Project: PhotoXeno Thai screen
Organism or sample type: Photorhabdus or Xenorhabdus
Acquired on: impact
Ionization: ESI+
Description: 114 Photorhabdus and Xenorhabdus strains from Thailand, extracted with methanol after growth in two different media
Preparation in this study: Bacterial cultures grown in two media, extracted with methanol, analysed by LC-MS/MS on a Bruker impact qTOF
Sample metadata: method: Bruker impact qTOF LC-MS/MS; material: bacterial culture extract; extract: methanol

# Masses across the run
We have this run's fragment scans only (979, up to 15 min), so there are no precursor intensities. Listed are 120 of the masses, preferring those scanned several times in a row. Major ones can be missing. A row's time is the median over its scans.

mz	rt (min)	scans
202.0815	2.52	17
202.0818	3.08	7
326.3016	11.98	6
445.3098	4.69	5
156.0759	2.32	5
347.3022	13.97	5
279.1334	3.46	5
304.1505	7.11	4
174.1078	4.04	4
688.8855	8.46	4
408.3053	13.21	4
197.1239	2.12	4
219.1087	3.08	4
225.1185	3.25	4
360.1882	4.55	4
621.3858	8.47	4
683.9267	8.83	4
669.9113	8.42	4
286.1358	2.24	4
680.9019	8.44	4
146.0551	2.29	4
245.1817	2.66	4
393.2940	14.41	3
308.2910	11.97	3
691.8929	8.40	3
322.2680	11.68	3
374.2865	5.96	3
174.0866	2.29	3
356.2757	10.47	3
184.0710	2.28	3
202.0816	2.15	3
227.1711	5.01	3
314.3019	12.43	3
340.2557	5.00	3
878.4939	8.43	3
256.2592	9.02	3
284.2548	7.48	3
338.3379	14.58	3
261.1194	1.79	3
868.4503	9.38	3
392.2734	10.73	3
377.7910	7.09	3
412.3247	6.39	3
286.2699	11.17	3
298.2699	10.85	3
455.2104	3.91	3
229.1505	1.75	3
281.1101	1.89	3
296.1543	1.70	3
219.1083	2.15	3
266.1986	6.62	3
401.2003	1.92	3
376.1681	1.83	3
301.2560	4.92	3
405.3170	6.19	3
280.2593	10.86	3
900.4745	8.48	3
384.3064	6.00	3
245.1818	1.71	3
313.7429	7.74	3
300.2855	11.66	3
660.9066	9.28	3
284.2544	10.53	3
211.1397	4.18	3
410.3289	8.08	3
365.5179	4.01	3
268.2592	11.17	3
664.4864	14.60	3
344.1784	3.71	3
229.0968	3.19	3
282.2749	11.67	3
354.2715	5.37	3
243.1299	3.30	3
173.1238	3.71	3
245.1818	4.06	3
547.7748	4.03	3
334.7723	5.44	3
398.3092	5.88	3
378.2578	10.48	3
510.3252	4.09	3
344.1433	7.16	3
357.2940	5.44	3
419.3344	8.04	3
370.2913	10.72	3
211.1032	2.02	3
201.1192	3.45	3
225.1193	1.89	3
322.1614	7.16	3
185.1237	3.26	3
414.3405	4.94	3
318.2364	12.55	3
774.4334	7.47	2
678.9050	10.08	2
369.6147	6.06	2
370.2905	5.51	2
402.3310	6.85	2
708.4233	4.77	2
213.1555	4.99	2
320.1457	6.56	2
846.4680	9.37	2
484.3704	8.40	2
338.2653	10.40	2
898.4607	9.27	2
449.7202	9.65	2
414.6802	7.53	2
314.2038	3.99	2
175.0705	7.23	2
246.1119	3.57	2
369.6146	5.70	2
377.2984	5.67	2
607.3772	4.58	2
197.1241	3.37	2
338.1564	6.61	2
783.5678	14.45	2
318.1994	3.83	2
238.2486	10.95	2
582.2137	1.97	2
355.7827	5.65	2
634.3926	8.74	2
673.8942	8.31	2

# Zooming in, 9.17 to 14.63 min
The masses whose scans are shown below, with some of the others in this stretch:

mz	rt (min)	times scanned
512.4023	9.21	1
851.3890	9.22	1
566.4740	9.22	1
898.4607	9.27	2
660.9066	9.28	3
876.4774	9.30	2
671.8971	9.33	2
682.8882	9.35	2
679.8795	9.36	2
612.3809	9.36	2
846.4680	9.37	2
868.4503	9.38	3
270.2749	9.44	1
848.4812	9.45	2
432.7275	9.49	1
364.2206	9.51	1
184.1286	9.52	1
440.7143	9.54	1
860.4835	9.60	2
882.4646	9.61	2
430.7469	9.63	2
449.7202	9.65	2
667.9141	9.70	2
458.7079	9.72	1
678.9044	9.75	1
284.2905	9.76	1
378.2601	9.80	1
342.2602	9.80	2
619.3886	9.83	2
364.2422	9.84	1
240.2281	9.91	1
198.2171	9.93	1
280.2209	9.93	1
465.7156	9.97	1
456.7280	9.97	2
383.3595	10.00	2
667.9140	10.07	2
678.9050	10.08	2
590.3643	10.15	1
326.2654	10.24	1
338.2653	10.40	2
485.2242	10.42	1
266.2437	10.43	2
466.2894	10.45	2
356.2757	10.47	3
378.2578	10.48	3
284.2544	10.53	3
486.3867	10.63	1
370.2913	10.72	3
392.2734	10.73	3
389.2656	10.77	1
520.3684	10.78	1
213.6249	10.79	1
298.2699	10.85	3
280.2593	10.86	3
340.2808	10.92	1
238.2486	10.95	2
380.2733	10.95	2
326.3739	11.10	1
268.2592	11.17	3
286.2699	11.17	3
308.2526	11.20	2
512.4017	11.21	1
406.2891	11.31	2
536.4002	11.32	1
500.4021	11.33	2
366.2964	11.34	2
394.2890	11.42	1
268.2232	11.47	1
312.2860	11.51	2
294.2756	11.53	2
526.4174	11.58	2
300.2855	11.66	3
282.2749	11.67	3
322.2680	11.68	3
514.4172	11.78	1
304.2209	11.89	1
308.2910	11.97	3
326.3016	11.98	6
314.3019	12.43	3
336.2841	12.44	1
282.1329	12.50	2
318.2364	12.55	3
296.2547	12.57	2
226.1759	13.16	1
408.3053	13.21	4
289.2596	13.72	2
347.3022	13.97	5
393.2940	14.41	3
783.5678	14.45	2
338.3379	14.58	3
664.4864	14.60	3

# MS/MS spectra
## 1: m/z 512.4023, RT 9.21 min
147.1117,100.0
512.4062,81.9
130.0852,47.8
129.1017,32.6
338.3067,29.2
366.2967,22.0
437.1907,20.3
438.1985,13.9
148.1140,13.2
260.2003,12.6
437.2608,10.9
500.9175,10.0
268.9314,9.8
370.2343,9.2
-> Best ion formula, uncertain: C28H54N3O5+. Estimated probability 0.60.

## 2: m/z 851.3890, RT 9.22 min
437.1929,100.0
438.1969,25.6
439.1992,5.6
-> Best ion formula, uncertain: C48H60NaO12+. Estimated probability 0.74.

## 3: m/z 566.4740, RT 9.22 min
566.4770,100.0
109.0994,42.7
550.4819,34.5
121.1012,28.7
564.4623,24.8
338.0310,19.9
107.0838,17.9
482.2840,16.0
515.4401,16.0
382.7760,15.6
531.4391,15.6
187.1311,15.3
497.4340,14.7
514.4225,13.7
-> Best ion formula, uncertain: C34H64NO5+.

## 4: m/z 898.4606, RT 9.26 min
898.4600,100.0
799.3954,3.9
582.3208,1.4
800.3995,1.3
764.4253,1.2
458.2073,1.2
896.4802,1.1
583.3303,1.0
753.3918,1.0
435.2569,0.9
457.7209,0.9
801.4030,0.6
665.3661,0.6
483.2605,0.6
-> Ion C46H65N7NaO10+, likely [M+Na]+ of C46H65N7O10; structure open. This ion alone may not settle the call. Estimated probability 0.76.

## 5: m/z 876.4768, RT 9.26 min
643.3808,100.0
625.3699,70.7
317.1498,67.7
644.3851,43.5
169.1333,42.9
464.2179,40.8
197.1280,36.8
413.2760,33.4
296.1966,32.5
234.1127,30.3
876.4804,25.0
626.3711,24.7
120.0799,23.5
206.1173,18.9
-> Comes out with scan 4, and the two masses fit one molecule, C46H65N7O10, as [M+Na]+ there and [M+H]+ here. The ion is then C46H66N7O10+.

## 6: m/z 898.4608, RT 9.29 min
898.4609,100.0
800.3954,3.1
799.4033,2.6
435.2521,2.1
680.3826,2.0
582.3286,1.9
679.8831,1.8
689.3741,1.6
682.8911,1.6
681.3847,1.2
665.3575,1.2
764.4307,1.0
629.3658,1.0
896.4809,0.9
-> Ion C46H65N7NaO10+, likely [M+Na]+ of C46H65N7O10; structure open. This ion alone may not settle the call. Estimated probability 0.77.

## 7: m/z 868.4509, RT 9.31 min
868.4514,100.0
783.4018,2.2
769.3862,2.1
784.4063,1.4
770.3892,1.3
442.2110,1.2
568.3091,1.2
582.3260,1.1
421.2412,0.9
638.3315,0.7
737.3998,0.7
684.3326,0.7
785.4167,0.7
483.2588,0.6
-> Best ion formula, uncertain: C45H63N7NaO9+. A better scan would help confirm this. Estimated probability 0.71.

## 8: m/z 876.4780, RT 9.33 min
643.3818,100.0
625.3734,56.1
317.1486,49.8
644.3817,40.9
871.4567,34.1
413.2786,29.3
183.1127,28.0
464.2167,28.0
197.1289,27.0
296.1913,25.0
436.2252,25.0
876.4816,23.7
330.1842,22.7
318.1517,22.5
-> Comes out with scan 4, and the two masses fit one molecule, C46H65N7O10, as [M+Na]+ there and [M+H]+ here. That would make the ion C46H66N7O10+.

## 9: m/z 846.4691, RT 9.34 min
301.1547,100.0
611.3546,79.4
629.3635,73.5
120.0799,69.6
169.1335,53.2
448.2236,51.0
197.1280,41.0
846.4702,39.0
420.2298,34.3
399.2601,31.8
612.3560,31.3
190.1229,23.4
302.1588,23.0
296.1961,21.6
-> Tentatively Xentrivalpeptide O, CCC1NC(=O)C(C(C)C)NC(=O)C2CCCN2C(=O)C(Cc2ccccc2)NC(=O)C(NC(=O)C(NC(=O)Cc2ccccc2)C(C)C)C(C)OC(=O)C(C(C)C)NC1=O or a related isomer (C45H63N7O9, [M+H]+). Estimated probability 0.68.

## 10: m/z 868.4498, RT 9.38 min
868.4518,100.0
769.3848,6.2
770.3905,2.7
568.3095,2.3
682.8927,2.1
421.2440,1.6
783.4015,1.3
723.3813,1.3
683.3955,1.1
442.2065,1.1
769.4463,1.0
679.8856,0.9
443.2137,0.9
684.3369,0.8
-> Elutes with scan 9, and the two masses fit one molecule, C45H63N7O9, as [M+H]+ there and [M+Na]+ here. That would make the ion C45H63N7NaO9+.

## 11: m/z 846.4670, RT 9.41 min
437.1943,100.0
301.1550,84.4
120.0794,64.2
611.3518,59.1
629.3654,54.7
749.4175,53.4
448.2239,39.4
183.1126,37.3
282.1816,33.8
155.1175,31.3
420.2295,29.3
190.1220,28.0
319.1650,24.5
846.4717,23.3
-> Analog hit: xentrivalpeptide A | CC(C)C(NC(=O)Cc1ccccc1)C(=O)NC1C(=O)NC(Cc2ccccc2)C(=O)N2CCCC2C(=O)NC(C(C)C)C(=O)NC(C(C)C)C(=O)NC(C(C)C)C(=O)OC1C | [M+H]+ | delta -14.0157 | -CH2. 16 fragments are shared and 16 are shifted. That gives C45H63N7O9 ([M+H]+). Treat the relationship as a lead only.

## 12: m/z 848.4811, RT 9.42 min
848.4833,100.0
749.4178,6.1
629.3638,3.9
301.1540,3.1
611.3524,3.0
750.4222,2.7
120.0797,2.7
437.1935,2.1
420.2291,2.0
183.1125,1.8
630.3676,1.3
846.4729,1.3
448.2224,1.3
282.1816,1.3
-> Best ion formula, uncertain: C45H64N7O9+. What was isolated is the M+2 isotope of that ion. Estimated probability 0.58.

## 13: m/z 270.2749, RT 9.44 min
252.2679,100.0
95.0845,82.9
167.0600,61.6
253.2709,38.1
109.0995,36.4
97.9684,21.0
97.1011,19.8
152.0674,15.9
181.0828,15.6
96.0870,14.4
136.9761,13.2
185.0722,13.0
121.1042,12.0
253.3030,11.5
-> Best ion formula, uncertain: C17H36NO+. A better scan would help confirm this. Estimated probability 0.79.

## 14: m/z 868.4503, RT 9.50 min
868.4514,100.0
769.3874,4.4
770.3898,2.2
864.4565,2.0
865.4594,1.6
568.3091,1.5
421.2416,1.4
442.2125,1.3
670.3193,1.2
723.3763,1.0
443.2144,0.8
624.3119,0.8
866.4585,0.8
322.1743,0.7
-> Comes out with scan 9, and together they fit one molecule, C45H63N7O9, as [M+H]+ there and [M+Na]+ here. That would make the ion C45H63N7NaO9+.

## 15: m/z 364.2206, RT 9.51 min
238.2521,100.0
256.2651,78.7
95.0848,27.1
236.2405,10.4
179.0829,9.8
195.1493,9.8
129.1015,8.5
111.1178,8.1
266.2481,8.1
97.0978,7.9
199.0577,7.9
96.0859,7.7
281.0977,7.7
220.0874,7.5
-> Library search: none. No confident formula. Fragments with one fitting formula: 111.1178 C8H15+.

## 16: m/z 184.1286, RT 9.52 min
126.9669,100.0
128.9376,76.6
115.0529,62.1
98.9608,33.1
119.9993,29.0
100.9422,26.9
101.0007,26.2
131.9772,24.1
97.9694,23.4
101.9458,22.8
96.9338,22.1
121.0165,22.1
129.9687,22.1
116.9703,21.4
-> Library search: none. No confident formula.

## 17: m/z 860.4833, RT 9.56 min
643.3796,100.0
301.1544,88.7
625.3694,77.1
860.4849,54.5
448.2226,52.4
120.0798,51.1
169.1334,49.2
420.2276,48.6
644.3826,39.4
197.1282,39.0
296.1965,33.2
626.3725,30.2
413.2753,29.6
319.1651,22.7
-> Putatively xentrivalpeptide A (C46H65N7O9, [M+H]+): CC(C)C(NC(=O)Cc1ccccc1)C(=O)NC1C(=O)NC(Cc2ccccc2)C(=O)N2CCCC2C(=O)NC(C(C)C)C(=O)NC(C(C)C)C(=O)NC(C(C)C)C(=O)OC1C A positional isomer or stereoisomer could give the same spectrum. (Peptidomimetics)

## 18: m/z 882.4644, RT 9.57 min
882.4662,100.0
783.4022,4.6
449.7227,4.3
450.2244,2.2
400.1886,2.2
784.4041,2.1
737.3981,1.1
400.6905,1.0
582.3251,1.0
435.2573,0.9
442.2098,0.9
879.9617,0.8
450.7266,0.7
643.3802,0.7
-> Appears at about the same time as scan 17, and together they fit one molecule, C46H65N7O9, as [M+H]+ there and [M+Na]+ here. Tentatively xentrivalpeptide A, CC(C)C(NC(=O)Cc1ccccc1)C(=O)NC1C(=O)NC(Cc2ccccc2)C(=O)N2CCCC2C(=O)NC(C(C)C)C(=O)NC(C(C)C)C(=O)NC(C(C)C)C(=O)OC1C or a related isomer (C46H65N7O9, [M+Na]+). This ion alone may not settle the call. Estimated probability 0.56.

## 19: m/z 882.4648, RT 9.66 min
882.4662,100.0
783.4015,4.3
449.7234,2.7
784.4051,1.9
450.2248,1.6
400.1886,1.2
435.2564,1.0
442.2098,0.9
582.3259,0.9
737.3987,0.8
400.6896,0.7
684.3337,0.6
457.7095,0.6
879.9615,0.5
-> Comes out with scan 17, and together they fit one molecule, C46H65N7O9, as [M+H]+ there and [M+Na]+ here. Tentatively xentrivalpeptide A, CC(C)C(NC(=O)Cc1ccccc1)C(=O)NC1C(=O)NC(Cc2ccccc2)C(=O)N2CCCC2C(=O)NC(C(C)C)C(=O)NC(C(C)C)C(=O)NC(C(C)C)C(=O)OC1C or a related isomer (C46H65N7O9, [M+Na]+). Estimated probability 0.56. Likely class: Peptidomimetics. This ion alone may not settle the call.

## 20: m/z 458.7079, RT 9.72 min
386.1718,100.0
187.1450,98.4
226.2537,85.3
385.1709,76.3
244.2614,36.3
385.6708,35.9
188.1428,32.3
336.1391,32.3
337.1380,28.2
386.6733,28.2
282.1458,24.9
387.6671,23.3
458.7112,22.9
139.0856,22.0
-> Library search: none. No confident formula.

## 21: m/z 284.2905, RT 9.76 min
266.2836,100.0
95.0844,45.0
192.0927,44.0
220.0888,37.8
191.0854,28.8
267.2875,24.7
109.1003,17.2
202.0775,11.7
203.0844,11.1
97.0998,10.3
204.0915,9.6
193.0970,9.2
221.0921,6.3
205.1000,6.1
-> Ion C18H38NO+, likely [M+H]+ of C18H37NO; structure open. Estimated probability 0.75.

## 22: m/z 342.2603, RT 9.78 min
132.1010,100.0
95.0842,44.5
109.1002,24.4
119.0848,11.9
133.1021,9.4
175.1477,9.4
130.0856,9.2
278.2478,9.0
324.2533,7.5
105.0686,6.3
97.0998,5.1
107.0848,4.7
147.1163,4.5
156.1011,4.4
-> Best ion formula, uncertain: C19H36NO4+. Estimated probability 0.75.

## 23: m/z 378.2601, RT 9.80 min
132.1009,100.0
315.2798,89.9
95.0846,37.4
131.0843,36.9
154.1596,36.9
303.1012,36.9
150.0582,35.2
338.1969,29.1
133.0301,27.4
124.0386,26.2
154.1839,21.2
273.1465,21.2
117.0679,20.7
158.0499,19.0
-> Ion formula C22H36NO4+; adduct and structure open. A better scan would help confirm this. Some main peaks are unassigned, so the spectrum may be mixed.

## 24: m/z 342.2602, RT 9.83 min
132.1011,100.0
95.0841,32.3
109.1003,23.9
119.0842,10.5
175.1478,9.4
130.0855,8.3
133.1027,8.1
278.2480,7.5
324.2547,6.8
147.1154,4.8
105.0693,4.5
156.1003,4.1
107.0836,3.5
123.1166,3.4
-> Best ion formula, uncertain: C19H36NO4+. Estimated probability 0.75.

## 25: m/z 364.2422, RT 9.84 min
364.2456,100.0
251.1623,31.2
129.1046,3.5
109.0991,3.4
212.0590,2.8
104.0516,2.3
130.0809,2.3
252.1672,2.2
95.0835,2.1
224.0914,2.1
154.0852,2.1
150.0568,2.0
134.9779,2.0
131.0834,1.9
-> Best ion formula, uncertain: C19H35NNaO4+. This ion alone may not settle the call. Estimated probability 0.73.

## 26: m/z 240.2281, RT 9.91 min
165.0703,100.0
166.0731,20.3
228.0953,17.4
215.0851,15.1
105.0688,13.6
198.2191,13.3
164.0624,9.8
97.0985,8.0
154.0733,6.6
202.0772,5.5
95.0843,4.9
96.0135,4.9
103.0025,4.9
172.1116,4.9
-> Best ion formula, uncertain: C15H30NO+. A better scan would help confirm this. Some main peaks are unassigned, so the spectrum may be mixed.

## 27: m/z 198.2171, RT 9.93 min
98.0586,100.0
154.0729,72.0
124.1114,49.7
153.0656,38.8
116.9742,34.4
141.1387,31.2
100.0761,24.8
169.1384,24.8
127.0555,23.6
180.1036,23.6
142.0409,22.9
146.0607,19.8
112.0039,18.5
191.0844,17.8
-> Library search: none. No confident formula.

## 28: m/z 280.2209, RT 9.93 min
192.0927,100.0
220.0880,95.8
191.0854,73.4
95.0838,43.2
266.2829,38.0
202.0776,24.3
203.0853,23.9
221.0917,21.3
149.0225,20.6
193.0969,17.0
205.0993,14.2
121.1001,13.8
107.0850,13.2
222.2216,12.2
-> Best ion formula, uncertain: C15H31NNaO2+. This ion alone may not settle the call. Some main peaks are unassigned, so the spectrum may be mixed.

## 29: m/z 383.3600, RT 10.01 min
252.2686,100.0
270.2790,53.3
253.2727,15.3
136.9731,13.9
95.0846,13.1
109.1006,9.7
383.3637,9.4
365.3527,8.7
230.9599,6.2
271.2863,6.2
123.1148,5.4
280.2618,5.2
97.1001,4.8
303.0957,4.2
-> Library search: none. Tentative formulas, best first: C23H47N2O2+ 0.89. If right, neutral C23H46N2O2, [M+H]+.

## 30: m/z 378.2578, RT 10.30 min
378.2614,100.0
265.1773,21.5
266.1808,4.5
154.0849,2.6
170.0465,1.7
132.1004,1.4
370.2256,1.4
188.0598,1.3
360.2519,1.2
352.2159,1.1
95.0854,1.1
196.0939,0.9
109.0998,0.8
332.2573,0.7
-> Best ion formula, uncertain: C20H37NNaO4+. This ion alone may not settle the call. Estimated probability 0.70.

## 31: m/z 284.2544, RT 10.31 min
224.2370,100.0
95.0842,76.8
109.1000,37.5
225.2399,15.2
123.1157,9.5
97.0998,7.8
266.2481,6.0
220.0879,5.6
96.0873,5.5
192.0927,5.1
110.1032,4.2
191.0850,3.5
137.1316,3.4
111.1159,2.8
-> Best ion formula, uncertain: C17H34NO2+. A better scan would help confirm this. Estimated probability 0.81.

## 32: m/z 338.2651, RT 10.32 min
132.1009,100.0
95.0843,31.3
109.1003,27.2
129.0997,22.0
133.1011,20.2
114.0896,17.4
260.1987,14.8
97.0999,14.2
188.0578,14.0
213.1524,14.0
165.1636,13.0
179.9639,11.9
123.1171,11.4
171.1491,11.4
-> Ion formula C20H36NO3+; adduct and structure open. Estimated probability 0.93.

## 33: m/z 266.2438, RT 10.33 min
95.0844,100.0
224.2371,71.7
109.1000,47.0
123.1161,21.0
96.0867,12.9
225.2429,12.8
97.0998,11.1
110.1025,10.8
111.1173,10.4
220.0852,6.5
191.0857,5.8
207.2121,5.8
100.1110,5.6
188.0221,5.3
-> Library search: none. Tentative formulas, best first: C17H32NO+ 0.37. Fragments with one fitting formula: 100.1110 C6H14N+, 97.0998 C7H13+.

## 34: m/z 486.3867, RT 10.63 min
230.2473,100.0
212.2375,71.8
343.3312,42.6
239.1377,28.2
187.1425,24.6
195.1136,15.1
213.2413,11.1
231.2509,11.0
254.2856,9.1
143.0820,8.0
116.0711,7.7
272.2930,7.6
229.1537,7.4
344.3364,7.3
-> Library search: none. Tentative formulas, best first: C26H52N3O5+ 0.54. If right, neutral C26H51N3O5, [M+H]+. Fragments with one fitting formula: 116.0711 C5H10NO2+.

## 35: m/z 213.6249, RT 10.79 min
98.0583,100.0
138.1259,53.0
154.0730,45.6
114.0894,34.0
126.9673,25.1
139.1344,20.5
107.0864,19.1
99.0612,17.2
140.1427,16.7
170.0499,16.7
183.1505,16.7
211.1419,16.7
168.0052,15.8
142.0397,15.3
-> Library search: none. No confident formula.

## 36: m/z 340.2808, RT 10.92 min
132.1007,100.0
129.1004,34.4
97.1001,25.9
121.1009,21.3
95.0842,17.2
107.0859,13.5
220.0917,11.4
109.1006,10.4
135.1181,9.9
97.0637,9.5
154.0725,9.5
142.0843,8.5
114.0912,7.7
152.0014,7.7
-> Ion formula C20H38NO3+; adduct and structure open. Estimated probability 0.93. Likely class: Carboxylic acids and derivatives.

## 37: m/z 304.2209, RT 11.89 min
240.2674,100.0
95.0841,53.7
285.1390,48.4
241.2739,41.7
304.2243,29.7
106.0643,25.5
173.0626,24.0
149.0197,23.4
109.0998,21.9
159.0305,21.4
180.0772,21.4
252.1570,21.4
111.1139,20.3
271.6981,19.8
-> Best ion formula, uncertain: C17H31NNaO2+. This ion alone may not settle the call. Some main peaks are unassigned, so the spectrum may be mixed.

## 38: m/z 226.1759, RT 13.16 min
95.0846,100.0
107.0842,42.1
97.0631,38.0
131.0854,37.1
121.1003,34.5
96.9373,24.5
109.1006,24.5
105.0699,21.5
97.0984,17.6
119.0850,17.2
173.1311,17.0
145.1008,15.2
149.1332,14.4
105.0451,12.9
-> Ion formula C13H24NO2+; adduct and structure open. A better scan would help confirm this. Estimated probability 0.91.

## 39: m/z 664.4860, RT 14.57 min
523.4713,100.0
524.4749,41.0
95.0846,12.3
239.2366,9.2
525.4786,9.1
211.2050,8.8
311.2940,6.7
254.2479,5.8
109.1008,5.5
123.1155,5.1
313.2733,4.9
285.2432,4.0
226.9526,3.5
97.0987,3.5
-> Fragments are those of a phosphatidylethanolamine. Mass fits PE 30:0, C35H70NO8P, as [M+H]+. Only the total of carbons and double bonds is known.

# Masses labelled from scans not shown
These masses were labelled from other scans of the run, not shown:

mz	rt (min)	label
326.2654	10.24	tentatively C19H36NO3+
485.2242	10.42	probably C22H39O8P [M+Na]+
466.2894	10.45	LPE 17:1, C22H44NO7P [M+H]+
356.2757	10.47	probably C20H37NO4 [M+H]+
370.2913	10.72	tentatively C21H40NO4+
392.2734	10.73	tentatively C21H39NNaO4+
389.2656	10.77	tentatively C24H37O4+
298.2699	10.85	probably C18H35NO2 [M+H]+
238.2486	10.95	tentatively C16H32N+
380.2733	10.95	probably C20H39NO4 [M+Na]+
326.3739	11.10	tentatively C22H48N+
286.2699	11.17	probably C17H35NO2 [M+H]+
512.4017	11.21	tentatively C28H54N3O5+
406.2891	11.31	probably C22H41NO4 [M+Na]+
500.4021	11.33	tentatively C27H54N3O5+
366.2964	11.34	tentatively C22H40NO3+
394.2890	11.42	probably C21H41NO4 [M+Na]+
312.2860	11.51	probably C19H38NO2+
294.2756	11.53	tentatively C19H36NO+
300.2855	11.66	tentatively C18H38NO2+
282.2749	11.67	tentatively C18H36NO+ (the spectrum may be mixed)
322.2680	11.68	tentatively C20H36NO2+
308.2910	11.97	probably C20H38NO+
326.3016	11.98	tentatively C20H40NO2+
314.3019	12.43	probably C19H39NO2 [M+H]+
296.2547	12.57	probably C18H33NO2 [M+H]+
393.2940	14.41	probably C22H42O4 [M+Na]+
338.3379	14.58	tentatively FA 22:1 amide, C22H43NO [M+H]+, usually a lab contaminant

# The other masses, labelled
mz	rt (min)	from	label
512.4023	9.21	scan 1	tentatively C28H54N3O5+
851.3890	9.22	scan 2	tentatively C48H60NaO12+
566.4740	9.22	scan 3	tentatively C34H64NO5+
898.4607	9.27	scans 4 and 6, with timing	probably [M+Na]+ of the molecule that gives 876.4774 (C46H65N7O10)
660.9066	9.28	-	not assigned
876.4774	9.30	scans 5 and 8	probably C46H65N7O10 [M+H]+
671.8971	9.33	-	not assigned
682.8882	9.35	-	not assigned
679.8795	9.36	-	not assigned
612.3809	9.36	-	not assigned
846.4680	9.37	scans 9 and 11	tentatively Xentrivalpeptide O or an isomer, C45H63N7O9 [M+H]+
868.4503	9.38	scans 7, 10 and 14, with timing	probably [M+Na]+ of the molecule that gives 846.4680 (tentatively Xentrivalpeptide O or an isomer)
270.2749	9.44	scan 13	tentatively C17H36NO+
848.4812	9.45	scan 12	perhaps an isotope peak of C45H64N7O9+
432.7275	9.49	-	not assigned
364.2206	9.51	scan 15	not assigned
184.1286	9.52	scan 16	not assigned
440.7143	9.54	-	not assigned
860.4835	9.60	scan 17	putatively xentrivalpeptide A, C46H65N7O9 [M+H]+
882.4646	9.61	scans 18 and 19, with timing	probably [M+Na]+ of the molecule that gives 860.4835 (putatively xentrivalpeptide A)
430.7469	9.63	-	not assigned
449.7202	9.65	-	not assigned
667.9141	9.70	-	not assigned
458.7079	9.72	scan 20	not assigned
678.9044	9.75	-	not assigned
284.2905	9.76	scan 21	probably C18H37NO [M+H]+
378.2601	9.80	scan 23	probably C22H36NO4+ (the spectrum may be mixed)
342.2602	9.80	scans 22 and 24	tentatively C19H36NO4+
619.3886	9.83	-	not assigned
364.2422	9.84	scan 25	tentatively C19H35NNaO4+
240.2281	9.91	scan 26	tentatively C15H30NO+ (the spectrum may be mixed)
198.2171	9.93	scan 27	not assigned
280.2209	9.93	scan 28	tentatively C15H31NNaO2+ (the spectrum may be mixed)
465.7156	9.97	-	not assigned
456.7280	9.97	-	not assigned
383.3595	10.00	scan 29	not assigned
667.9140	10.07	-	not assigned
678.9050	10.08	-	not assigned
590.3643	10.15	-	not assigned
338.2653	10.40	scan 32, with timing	probably [M+H-H2O]+ of the molecule that gives 356.2757 (C20H37NO4)
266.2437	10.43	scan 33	not assigned
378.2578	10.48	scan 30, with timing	probably [M+Na]+ of the molecule that gives 356.2757 (C20H37NO4)
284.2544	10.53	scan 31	tentatively C17H34NO2+
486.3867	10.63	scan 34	not assigned
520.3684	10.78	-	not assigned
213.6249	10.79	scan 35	not assigned
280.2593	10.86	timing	probably [M+H-H2O]+ of the molecule that gives 298.2699 (C18H35NO2)
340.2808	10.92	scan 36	C20H38NO3+
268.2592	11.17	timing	probably [M+H-H2O]+ of the molecule that gives 286.2699 (C17H35NO2)
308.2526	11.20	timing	probably [M+Na]+ of the molecule that gives 286.2699 (C17H35NO2)
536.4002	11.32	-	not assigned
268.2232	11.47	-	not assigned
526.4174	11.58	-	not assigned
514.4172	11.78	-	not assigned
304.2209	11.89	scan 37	tentatively C17H31NNaO2+ (the spectrum may be mixed)
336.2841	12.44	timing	probably [M+Na]+ of the molecule that gives 314.3019 (C19H39NO2)
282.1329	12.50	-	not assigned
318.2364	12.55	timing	probably [M+Na]+ of the molecule that gives 296.2547 (C18H33NO2)
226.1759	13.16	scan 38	probably C13H24NO2+
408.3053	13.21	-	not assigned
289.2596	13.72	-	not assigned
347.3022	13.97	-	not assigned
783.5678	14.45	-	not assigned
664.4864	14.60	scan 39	PE 30:0, C35H70NO8P [M+H]+

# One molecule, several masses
- At 9.30 min, 2 masses probably come from one molecule, C46H65N7O10: 876.4774 [M+H]+ and 898.4607 [M+Na]+.
- At 9.37 min, 2 masses probably come from one molecule, tentatively Xentrivalpeptide O or an isomer (C45H63N7O9): 846.4680 [M+H]+ and 868.4503 [M+Na]+.
- At 9.60 min, 2 masses probably come from one molecule, putatively xentrivalpeptide A (C46H65N7O9): 860.4835 [M+H]+ and 882.4646 [M+Na]+.
- At 10.47 min, 3 masses probably come from one molecule, C20H37NO4: 356.2757 [M+H]+, 378.2578 [M+Na]+ and 338.2653 [M+H-H2O]+.
- At 10.85 min, 2 masses probably come from one molecule, C18H35NO2: 298.2699 [M+H]+ and 280.2593 [M+H-H2O]+.
- At 11.17 min, 3 masses probably come from one molecule, C17H35NO2: 286.2699 [M+H]+, 308.2526 [M+Na]+ and 268.2592 [M+H-H2O]+.
- At 12.43 min, 2 masses probably come from one molecule, C19H39NO2: 314.3019 [M+H]+ and 336.2841 [M+Na]+.
- At 12.57 min, 2 masses probably come from one molecule, C18H33NO2: 296.2547 [M+H]+ and 318.2364 [M+Na]+.